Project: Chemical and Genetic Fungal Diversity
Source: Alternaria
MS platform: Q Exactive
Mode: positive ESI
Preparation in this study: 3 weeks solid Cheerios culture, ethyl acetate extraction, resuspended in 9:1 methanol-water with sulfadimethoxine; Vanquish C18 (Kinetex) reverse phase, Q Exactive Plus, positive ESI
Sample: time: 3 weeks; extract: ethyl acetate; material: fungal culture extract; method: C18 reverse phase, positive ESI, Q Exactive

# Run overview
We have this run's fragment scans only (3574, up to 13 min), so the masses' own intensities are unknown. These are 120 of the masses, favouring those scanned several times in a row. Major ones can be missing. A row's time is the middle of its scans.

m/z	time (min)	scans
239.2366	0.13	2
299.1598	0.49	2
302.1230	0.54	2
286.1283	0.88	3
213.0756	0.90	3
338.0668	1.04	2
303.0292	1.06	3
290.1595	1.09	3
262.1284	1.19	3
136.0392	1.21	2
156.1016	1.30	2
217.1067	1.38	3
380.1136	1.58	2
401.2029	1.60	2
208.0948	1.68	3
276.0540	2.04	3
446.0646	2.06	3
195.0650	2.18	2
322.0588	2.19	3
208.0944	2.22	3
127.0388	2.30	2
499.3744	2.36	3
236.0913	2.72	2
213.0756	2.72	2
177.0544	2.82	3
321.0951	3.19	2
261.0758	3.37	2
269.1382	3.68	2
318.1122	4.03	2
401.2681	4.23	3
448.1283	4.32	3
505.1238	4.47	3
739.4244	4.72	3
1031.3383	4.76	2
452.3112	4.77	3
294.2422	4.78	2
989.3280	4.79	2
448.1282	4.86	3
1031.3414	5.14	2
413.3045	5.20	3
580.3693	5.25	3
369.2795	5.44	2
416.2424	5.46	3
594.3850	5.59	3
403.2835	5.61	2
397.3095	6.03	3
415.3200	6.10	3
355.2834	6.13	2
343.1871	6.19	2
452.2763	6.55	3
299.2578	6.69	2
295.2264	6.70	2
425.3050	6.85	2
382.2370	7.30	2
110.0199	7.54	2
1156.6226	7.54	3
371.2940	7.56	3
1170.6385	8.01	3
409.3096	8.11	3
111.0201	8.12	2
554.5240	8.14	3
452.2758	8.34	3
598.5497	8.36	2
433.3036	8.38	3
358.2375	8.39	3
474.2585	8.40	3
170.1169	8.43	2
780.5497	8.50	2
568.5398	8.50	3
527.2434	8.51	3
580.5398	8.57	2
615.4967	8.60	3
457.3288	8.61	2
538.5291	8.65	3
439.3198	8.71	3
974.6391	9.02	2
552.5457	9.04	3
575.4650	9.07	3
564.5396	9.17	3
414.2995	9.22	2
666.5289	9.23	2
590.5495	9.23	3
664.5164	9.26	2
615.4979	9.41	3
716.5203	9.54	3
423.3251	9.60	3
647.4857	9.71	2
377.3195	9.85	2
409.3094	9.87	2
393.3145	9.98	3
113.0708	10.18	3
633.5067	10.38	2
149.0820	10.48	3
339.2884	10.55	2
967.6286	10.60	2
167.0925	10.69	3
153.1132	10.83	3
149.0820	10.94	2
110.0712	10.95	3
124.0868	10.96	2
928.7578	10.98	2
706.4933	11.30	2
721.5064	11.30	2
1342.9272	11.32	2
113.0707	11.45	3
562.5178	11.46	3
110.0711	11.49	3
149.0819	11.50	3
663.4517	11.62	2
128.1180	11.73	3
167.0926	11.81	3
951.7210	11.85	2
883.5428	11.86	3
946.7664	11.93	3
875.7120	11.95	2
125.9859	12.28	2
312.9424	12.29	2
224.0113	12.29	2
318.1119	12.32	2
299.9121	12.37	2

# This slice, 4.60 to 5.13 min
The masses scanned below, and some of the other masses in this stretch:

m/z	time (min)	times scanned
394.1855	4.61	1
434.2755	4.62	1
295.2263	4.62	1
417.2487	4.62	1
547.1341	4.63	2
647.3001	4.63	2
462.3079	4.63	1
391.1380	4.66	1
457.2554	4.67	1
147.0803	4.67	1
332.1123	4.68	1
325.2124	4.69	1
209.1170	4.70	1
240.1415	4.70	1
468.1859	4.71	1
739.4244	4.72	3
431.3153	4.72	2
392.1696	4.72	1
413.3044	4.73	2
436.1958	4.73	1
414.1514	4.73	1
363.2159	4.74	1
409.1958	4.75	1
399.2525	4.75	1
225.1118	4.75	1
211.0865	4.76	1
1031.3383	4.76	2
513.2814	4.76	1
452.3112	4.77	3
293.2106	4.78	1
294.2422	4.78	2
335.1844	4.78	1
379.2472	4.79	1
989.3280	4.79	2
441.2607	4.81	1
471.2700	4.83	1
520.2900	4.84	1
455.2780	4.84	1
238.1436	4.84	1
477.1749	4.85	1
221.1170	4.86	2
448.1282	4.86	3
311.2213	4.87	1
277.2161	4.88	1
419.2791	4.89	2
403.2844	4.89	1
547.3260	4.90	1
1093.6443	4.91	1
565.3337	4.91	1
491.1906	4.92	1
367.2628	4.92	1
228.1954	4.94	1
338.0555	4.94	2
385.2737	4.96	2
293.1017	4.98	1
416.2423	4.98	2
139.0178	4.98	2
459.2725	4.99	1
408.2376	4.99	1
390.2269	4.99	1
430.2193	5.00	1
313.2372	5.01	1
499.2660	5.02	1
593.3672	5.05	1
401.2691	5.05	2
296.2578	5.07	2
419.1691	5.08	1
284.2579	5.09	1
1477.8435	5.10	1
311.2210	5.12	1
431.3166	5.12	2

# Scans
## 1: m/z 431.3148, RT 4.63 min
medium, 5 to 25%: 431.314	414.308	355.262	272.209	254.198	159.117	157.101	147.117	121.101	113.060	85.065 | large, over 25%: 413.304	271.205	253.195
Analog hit: diosgenin | CC1CCC2(OC1)OC1CC3C4CC=C5CC(O)CCC5(C)C4CCC3(C)C1C2C | [M+H]+ | delta +15.9949 | +O. Likely C27H42O4, observed as [M+H]+. Most simply an extra oxygen (hydroxylated or oxidized form), position undetermined. The link is tentative.
Annotated peaks: 431.314: C27H43O4+ (precursor); 271.205: C19H27O+; 253.195: C19H25+; 159.117: C12H15+; 157.101: C12H13+; 147.117: C11H15+

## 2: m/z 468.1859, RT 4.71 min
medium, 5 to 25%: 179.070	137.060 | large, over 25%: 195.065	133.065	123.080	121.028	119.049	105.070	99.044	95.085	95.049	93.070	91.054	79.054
C22H30NO10+; most likely C22H26O10 as [M+NH4]+. No structure assigned.
Annotated peaks: 195.065: C10H11O4+; 179.070: C10H11O3+; 137.060: C8H9O2+; 133.065: C9H9O+; 123.080: C8H11O+; 121.028: C7H5O2+; 119.049: C8H7O+; 105.070: C8H9+; 99.044: C5H7O2+; 95.085: C7H11+; 95.049: C6H7O+; 93.070: C7H9+; 91.054: C7H7+; 79.054: C6H7+

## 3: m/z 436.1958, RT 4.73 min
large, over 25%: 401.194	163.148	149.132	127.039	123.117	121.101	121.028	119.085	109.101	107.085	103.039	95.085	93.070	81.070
The ion is C22H30NO8+.
Annotated peaks: 163.148: C12H19+; 149.132: C11H17+; 127.039: C6H7O3+; 123.117: C9H15+; 121.028: C7H5O2+; 119.085: C9H11+; 109.101: C8H13+; 107.085: C8H11+; 103.039: C4H7O3+; 95.085: C7H11+; 93.070: C7H9+; 81.070: C6H9+

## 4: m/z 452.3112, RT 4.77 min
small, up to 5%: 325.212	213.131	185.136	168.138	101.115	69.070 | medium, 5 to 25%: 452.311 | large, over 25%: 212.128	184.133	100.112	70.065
Best ion formula, uncertain: C24H42N3O5+.
Annotated peaks: 452.311: C24H42N3O5+ (precursor); 212.128: C11H18NO3+; 184.133: C10H18NO2+; 100.112: C6H14N+; 70.065: C4H8N+

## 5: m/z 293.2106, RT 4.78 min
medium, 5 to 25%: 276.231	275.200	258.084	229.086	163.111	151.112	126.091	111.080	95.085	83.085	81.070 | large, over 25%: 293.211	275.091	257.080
The ion is C18H29O3+. Much of the strong signal is not assigned to this ion.

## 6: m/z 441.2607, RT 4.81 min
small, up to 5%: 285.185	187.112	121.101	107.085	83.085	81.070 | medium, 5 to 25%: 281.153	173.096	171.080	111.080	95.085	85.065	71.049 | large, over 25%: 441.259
Fragments with one fitting formula: 111.080 C7H11O+, 107.085 C8H11+, 95.085 C7H11+, 85.065 C5H9O+, 83.085 C6H11+, 81.070 C6H9+, 71.049 C4H7O+.

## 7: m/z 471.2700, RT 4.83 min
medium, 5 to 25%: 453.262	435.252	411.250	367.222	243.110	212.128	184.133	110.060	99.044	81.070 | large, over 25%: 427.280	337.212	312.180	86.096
C23H39N2O8+; most likely C23H38N2O8 as [M+H]+. No structure assigned.
Annotated peaks: 427.280: C22H39N2O6+ (loss of CO2); 411.250: C21H35N2O6+ (loss of C2H4O2); 367.222: C19H31N2O5+; 337.212: C18H29N2O4+; 312.180: C16H26NO5+; 243.110: C11H17NO5+•; 212.128: C11H18NO3+; 184.133: C10H18NO2+; 110.060: C6H8NO+; 99.044: C5H7O2+; 86.096: C5H12N+; 81.070: C6H9+

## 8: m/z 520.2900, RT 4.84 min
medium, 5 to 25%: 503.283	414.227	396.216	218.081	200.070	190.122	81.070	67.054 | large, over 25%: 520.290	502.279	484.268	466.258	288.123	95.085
Best ion formula, uncertain: C28H42NO8+.
Annotated peaks: 520.290: C28H42NO8+ (precursor); 502.279: C28H40NO7+ (loss of H2O); 484.268: C28H38NO6+ (loss of 2 H2O); 466.258: C28H36NO5+ (loss of 3 H2O); 414.227: C24H32NO5+; 288.123: C16H18NO4+; 218.081: C12H12NO3+; 200.070: C12H10NO2+; 190.122: C12H16NO+; 95.085: C7H11+; 81.070: C6H9+; 67.054: C5H7+

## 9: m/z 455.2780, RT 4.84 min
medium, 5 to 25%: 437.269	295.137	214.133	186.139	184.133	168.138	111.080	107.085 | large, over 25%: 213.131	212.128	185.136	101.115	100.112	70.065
Fragments with one fitting formula: 168.138 C10H18NO+, 111.080 C7H11O+, 107.085 C8H11+, 100.112 C6H14N+, 70.065 C4H8N+.

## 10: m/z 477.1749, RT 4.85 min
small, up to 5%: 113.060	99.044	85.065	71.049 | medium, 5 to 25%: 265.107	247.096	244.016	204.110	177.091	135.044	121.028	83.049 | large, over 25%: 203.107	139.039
Best ion formula, uncertain: C24H29O10+.
Annotated peaks: 265.107: C14H17O5+; 247.096: C14H15O4+; 203.107: C13H15O2+; 177.091: C11H13O2+; 139.039: C7H7O3+; 135.044: C8H7O2+; 121.028: C7H5O2+; 83.049: C5H7O+; 71.049: C4H7O+

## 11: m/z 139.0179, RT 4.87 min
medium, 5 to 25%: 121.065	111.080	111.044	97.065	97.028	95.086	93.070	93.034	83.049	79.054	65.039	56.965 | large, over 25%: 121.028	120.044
Probably not a sample metabolite as such: calcium adduct ion, CaC4H7N2O+. A better scan would help confirm this.

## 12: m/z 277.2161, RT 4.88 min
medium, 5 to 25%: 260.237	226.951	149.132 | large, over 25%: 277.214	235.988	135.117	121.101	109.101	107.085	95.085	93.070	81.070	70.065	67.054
Fragments with one fitting formula: 149.132 C11H17+, 135.117 C10H15+, 109.101 C8H13+, 107.085 C8H11+, 95.085 C7H11+, 93.070 C7H9+, 81.070 C6H9+, 70.065 C4H8N+, 67.054 C5H7+.

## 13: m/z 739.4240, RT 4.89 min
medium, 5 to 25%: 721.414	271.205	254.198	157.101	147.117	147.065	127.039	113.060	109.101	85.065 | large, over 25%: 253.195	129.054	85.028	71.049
[M+H]+ of C39H62O13; a weak lead is CC1OC(OC2C(OC3CCC4(C)C(=CCC5C4CCC4(C)C5CC5OC6(CCC(CO)CO6)C(C)C54)C3)OC(CO)C(O)C2O)C(O)C(O)C1O or something close to it.
Annotated peaks: 721.414: C39H61O12+ (loss of H2O); 271.205: C19H27O+; 253.195: C19H25+; 157.101: C12H13+; 147.117: C11H15+; 147.065: C6H11O4+; 129.054: C6H9O3+; 127.039: C6H7O3+; 113.060: C6H9O2+; 109.101: C8H13+; 85.065: C5H9O+; 85.028: C4H5O2+; 71.049: C4H7O+

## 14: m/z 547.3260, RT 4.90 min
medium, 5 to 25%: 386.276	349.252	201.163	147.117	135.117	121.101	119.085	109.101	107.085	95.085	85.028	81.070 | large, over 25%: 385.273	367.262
C31H47O8+; most likely C31H46O8 as [M+H]+. No structure assigned.
Annotated peaks: 385.273: C25H37O3+; 367.262: C25H35O2+; 349.252: C25H33O+; 201.163: C15H21+; 147.117: C11H15+; 135.117: C10H15+; 119.085: C9H11+; 109.101: C8H13+; 107.085: C8H11+; 95.085: C7H11+; 85.028: C4H5O2+; 81.070: C6H9+

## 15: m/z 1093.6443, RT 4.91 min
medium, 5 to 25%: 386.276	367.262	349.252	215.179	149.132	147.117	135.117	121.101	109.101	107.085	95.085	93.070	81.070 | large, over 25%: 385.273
Elutes with scan 14, and the two masses fit one molecule, C31H46O8, as [M+H]+ there and [2M+H]+ here. Going by this scan only: Fragments with one fitting formula: 149.132 C11H17+, 147.117 C11H15+, 135.117 C10H15+, 109.101 C8H13+, 107.085 C8H11+, 95.085 C7H11+, 93.070 C7H9+, 81.070 C6H9+.

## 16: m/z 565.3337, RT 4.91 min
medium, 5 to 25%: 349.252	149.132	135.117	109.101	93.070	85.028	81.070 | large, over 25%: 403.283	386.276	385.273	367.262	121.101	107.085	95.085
Fragments with one fitting formula: 149.132 C11H17+, 135.117 C10H15+, 109.101 C8H13+, 107.085 C8H11+, 95.085 C7H11+, 93.070 C7H9+, 85.028 C4H5O2+, 81.070 C6H9+.

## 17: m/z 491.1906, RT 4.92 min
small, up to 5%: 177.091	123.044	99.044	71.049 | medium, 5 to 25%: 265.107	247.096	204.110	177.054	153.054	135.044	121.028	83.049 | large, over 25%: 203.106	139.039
Formula candidates: C25H31O10+ 0.88. Assuming C25H31O10+: assigned product ions: 265.107 C14H17O5+, 247.096 C14H15O4+, 203.106 C13H15O2+, 177.054 C10H9O3+, 153.054 C8H9O3+, 139.039 C7H7O3+, 135.044 C8H7O2+, 121.028 C7H5O2+, 99.044 C5H7O2+, 83.049 C5H7O+.

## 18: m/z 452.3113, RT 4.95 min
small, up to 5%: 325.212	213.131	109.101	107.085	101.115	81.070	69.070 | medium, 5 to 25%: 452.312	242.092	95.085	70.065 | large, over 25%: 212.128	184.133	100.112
C24H42N3O5+; most likely C24H41N3O5 as [M+H]+. No structure assigned. Class: Peptidomimetics.
Annotated peaks: 452.312: C24H42N3O5+ (precursor); 242.092: C13H12N3O2+; 212.128: C11H18NO3+; 184.133: C10H18NO2+; 100.112: C6H14N+; 95.085: C7H11+; 70.065: C4H8N+; 69.070: C5H9+

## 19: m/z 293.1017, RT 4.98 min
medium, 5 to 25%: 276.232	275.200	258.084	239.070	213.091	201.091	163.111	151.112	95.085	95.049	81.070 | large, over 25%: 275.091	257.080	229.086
Likely Altenuene, COc1cc(O)c2c(c1)C1=CC(O)C(O)CC1(C)OC2=O (C15H16O6, [M+H]+).
Structure candidates for C15H16O6 [M+H]+, most likely first: Altenuene, COc1cc(O)c2c(c1)C1=CC(O)C(O)CC1(C)OC2=O (0.85); other (0.15)
Annotated peaks: 275.091: C15H15O5+ (loss of H2O); 257.080: C15H13O4+ (loss of 2 H2O); 239.070: C15H11O3+ (loss of 3 H2O); 229.086: C14H13O3+ (loss of CH2O2 + H2O); 213.091: C14H13O2+ (loss of CH4O4); 201.091: C13H13O2+ (loss of C2H4O4); 163.111: C11H15O+; 95.085: C7H11+; 95.049: C6H7O+; 81.070: C6H9+

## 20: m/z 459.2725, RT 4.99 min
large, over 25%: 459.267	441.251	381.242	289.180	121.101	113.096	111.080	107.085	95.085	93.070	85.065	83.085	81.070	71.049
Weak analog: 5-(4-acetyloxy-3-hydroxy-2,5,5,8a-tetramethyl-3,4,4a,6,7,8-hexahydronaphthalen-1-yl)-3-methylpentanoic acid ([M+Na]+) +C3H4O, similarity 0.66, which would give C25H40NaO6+. Formula candidates: C27H39O6+ 0.45. Fragments with one fitting formula: 113.096 C7H13O+, 111.080 C7H11O+, 107.085 C8H11+, 95.085 C7H11+, 93.070 C7H9+, 85.065 C5H9O+, 83.085 C6H11+, 81.070 C6H9+, 71.049 C4H7O+.

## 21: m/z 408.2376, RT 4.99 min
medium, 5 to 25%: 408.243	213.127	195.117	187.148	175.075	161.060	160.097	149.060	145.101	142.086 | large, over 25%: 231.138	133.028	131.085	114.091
C22H34NO6+; most likely C22H33NO6 as [M+H]+. No structure assigned.
Structure candidates for C22H33NO6 [M+H]+, most likely first: Berkedrimane B, CC(=O)NC(C(=O)OC1CCC(C)(C)C2CC=C3C(=O)OCC3(O)C12C)C(C)C (0.47); Minioluteumide D, CC(=O)NC(C(=O)OC1CCC(C)(C)C2CC(O)C3=C(COC3=O)C12C)C(C)C (0.08); other (0.45)
Annotated peaks: 231.138: C15H19O2+; 213.127: C15H17O+; 195.117: C15H15+; 187.148: C14H19+; 175.075: C11H11O2+; 161.060: C10H9O2+; 160.097: C7H14NO3+; 149.060: C9H9O2+; 145.101: C11H13+; 142.086: C7H12NO2+; 133.028: C8H5O2+; 131.085: C10H11+; 114.091: C6H12NO+

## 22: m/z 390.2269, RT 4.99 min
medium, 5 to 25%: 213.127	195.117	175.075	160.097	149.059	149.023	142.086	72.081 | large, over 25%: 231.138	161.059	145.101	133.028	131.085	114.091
Comes out with scan 21, and the two masses fit one molecule, C22H33NO6, as [M+H]+ there and [M+H-H2O]+ here. So this ion is probably C22H32NO5+.
Annotated peaks: 231.138: C15H19O2+; 213.127: C15H17O+; 195.117: C15H15+; 175.075: C11H11O2+; 161.059: C10H9O2+; 160.097: C7H14NO3+; 149.059: C9H9O2+; 149.023: C8H5O3+; 145.101: C11H13+; 142.086: C7H12NO2+; 133.028: C8H5O2+; 131.085: C10H11+; 114.091: C6H12NO+; 72.081: C4H10N+

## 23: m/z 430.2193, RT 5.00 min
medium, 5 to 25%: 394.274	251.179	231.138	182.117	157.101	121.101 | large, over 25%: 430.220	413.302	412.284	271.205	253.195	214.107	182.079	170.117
Comes out with scan 21, and the two masses fit one molecule, C22H33NO6, as [M+H]+ there and [M+Na]+ here. [M+Na]+ of C22H33NO6; a weak lead is Berkedrimane B, CC(=O)NC(C(=O)OC1CCC(C)(C)C2CC=C3C(=O)OCC3(O)C12C)C(C)C or something close to it.
Structure candidates for C22H33NO6 [M+Na]+, most likely first: Berkedrimane B, CC(=O)NC(C(=O)OC1CCC(C)(C)C2CC=C3C(=O)OCC3(O)C12C)C(C)C (0.19); Minioluteumide E, CC(=O)NC(C(=O)OC1CC2C(C)(C)CCC(O)C2(C)C2=C1C(=O)OC2)C(C)C (0.04); Minioluteumide D, CC(=O)NC(C(=O)OC1CCC(C)(C)C2CC(O)C3=C(COC3=O)C12C)C(C)C (0.03); other (0.74)
Annotated peaks: 430.220: C22H33NNaO6+ (precursor); 271.205: C19H27O+; 253.195: C19H25+; 251.179: C19H23+; 231.138: C15H19O2+; 214.107: C10H16NO4+; 182.117: C10H16NO2+; 182.079: C7H13NNaO3+; 170.117: C9H16NO2+; 157.101: C12H13+

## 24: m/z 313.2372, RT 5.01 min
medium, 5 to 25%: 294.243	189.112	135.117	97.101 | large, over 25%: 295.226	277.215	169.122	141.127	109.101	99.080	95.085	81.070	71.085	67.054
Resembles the [M+H]+ spectrum of FA 18:2;O (m/z 297.2424); the precursor differs by +O. Formula C18H32O4, [M+H]+. The scaffold is a hypothesis.
Annotated peaks: 295.226: C18H31O3+ (loss of H2O); 277.215: C18H29O2+ (loss of 2 H2O); 169.122: C10H17O2+; 135.117: C10H15+; 109.101: C8H13+; 99.080: C6H11O+; 97.101: C7H13+; 95.085: C7H11+; 81.070: C6H9+; 71.085: C5H11+; 67.054: C5H7+

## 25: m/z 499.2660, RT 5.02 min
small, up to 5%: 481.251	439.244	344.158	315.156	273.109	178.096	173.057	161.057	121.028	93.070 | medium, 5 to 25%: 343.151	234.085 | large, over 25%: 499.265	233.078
C27H40NaO7+; most likely C27H40O7 as [M+Na]+. No structure assigned.
Structure candidates for C27H40O7 [M+Na]+, most likely first: asnovolin I, COC(=O)CCC1(C)C(C(C)(C)O)CCC(C)C12CC1(C)C(C)=C(C(=O)OC)C(=O)C(C)=C1O2 (0.13); other (0.87)
Annotated peaks: 499.265: C27H40NaO7+ (precursor); 439.244: C25H36NaO5+ (loss of C2H4O2); 343.151: C18H24NaO5+; 315.156: C17H24NaO4+; 234.085: C11H15NaO4+•; 233.078: C11H14NaO4+; 173.057: C9H10NaO2+; 161.057: C8H10NaO2+; 121.028: C7H5O2+

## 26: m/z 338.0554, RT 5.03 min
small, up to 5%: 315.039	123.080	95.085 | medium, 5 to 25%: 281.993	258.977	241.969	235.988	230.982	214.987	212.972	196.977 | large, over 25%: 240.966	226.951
Reads as inorganic or metal-containing ion.

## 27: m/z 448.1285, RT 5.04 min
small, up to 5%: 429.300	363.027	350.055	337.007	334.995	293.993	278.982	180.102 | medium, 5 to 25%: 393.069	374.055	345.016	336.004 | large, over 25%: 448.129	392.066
Reads as metal adduct ion.

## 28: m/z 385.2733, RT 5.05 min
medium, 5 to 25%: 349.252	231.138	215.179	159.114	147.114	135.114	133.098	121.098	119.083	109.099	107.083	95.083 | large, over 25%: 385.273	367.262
The ion is C25H37O3+. A better scan would help confirm this.

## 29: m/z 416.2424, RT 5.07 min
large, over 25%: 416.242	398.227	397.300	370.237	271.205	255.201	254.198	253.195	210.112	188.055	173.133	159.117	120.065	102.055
C24H34NO5+; most likely C24H33NO5 as [M+H]+. No structure assigned.
Annotated peaks: 416.242: C24H34NO5+ (precursor); 370.237: C23H32NO3+ (loss of CH2O2); 271.205: C19H27O+; 253.195: C19H25+; 210.112: C11H16NO3+; 188.055: C7H10NO5+; 173.133: C13H17+; 159.117: C12H15+; 120.065: C4H10NO3+; 102.055: C4H8NO2+

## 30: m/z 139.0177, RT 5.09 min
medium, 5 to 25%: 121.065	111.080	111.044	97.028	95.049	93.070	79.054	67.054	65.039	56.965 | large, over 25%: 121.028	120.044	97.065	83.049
Probably not a sample metabolite as such: calcium adduct ion, CaC4H7N2O+. A better scan would help confirm this.

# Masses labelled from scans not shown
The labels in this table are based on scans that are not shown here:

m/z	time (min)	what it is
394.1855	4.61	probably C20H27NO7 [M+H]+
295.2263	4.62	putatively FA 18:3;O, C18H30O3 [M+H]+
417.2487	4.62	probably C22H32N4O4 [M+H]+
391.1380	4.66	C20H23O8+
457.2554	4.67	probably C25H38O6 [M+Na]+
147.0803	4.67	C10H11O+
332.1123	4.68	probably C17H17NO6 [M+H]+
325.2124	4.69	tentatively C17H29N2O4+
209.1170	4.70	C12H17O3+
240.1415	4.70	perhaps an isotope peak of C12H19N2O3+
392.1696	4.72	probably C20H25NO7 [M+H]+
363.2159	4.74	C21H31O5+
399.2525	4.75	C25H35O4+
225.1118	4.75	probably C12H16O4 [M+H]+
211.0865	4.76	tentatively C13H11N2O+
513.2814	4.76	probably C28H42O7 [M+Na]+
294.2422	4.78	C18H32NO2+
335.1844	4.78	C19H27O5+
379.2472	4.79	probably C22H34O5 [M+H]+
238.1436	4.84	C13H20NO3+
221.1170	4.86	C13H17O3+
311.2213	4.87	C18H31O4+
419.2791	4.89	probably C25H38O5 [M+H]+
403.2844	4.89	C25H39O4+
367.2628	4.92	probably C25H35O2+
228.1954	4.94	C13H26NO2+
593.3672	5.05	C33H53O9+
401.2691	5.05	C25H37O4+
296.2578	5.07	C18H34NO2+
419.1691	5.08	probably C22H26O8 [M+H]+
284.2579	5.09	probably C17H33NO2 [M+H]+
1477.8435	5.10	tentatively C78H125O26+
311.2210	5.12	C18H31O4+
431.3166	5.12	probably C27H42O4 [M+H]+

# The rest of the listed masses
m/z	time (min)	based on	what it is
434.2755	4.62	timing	probably [M+NH4]+ of the molecule that gives 417.2487 (C22H32N4O4)
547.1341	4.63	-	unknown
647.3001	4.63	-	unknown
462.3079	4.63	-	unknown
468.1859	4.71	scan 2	probably C22H26O10 [M+NH4]+
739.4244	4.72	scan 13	tentatively CC1OC(OC2C(OC3CCC4(C)C(=CCC5C4CCC4(C)C5CC5OC6(CCC(CO)CO6)C(C)C54)C3)OC(CO)C(O)C2O)C(O)C(O)C1O or an isomer, C39H62O13 [M+H]+
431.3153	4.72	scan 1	probably C27H42O4 [M+H]+
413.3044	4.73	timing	probably [M+H-H2O]+ of the molecule that gives 431.3153 (C27H42O4)
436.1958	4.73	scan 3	C22H30NO8+
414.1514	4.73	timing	probably [M+Na]+ of the molecule that gives 392.1696 (C20H25NO7)
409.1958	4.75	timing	probably [M+NH4]+ of the molecule that gives 392.1696 (C20H25NO7)
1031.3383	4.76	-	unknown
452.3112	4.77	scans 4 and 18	probably C24H41N3O5 [M+H]+
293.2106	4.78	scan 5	probably C18H29O3+ (the spectrum may be mixed)
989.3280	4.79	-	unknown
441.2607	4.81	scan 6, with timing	probably [M+Na]+ of the molecule that gives 419.2791 (C25H38O5)
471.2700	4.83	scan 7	probably C23H38N2O8 [M+H]+
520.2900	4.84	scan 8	tentatively C28H42NO8+
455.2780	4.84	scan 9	unknown
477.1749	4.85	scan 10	tentatively C24H29O10+
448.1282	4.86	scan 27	probably a metal adduct ion
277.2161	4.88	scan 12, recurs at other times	unknown (perhaps background, or a peak's tail)
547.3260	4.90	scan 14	probably C31H46O8 [M+H]+
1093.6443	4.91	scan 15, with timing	probably [2M+H]+ of the molecule that gives 547.3260 (C31H46O8)
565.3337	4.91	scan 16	unknown
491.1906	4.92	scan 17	unknown
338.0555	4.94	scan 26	probably an inorganic or metal-containing ion
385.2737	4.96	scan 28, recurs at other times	probably C25H37O3+ (perhaps background, or a peak's tail)
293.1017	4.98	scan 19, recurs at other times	likely Altenuene, C15H16O6 [M+H]+ (perhaps background, or a peak's tail)
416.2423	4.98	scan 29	probably C24H33NO5 [M+H]+
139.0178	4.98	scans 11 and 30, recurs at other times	probably a calcium adduct ion (perhaps background, or a peak's tail)
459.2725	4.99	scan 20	unknown
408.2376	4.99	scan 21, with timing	probably [M+H]+ of the molecule that gives 430.2193 (tentatively Berkedrimane B or an isomer)
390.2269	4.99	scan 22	C22H32NO5+
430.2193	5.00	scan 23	tentatively Berkedrimane B or an isomer, C22H33NO6 [M+Na]+
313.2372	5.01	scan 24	probably C18H32O4 [M+H]+
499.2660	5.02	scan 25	probably C27H40O7 [M+Na]+

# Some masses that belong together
- At 4.62 min, 2 masses probably come from one molecule, C22H32N4O4: 417.2487 [M+H]+ and 434.2755 [M+NH4]+.
- At 4.72 min, 2 masses probably come from one molecule, C27H42O4: 431.3153 [M+H]+ and 413.3044 [M+H-H2O]+.
- At 4.72 min, 3 masses probably come from one molecule, C20H25NO7: 392.1696 [M+H]+, 414.1514 [M+Na]+ and 409.1958 [M+NH4]+.
- At 4.89 min, 2 masses probably come from one molecule, C25H38O5: 419.2791 [M+H]+ and 441.2607 [M+Na]+.
- At 4.90 min, 2 masses probably come from one molecule, C31H46O8: 547.3260 [M+H]+ and 1093.6443 [2M+H]+.
- At 5.00 min, 2 masses probably come from one molecule, tentatively Berkedrimane B or an isomer (C22H33NO6): 430.2193 [M+Na]+ and 408.2376 [M+H]+.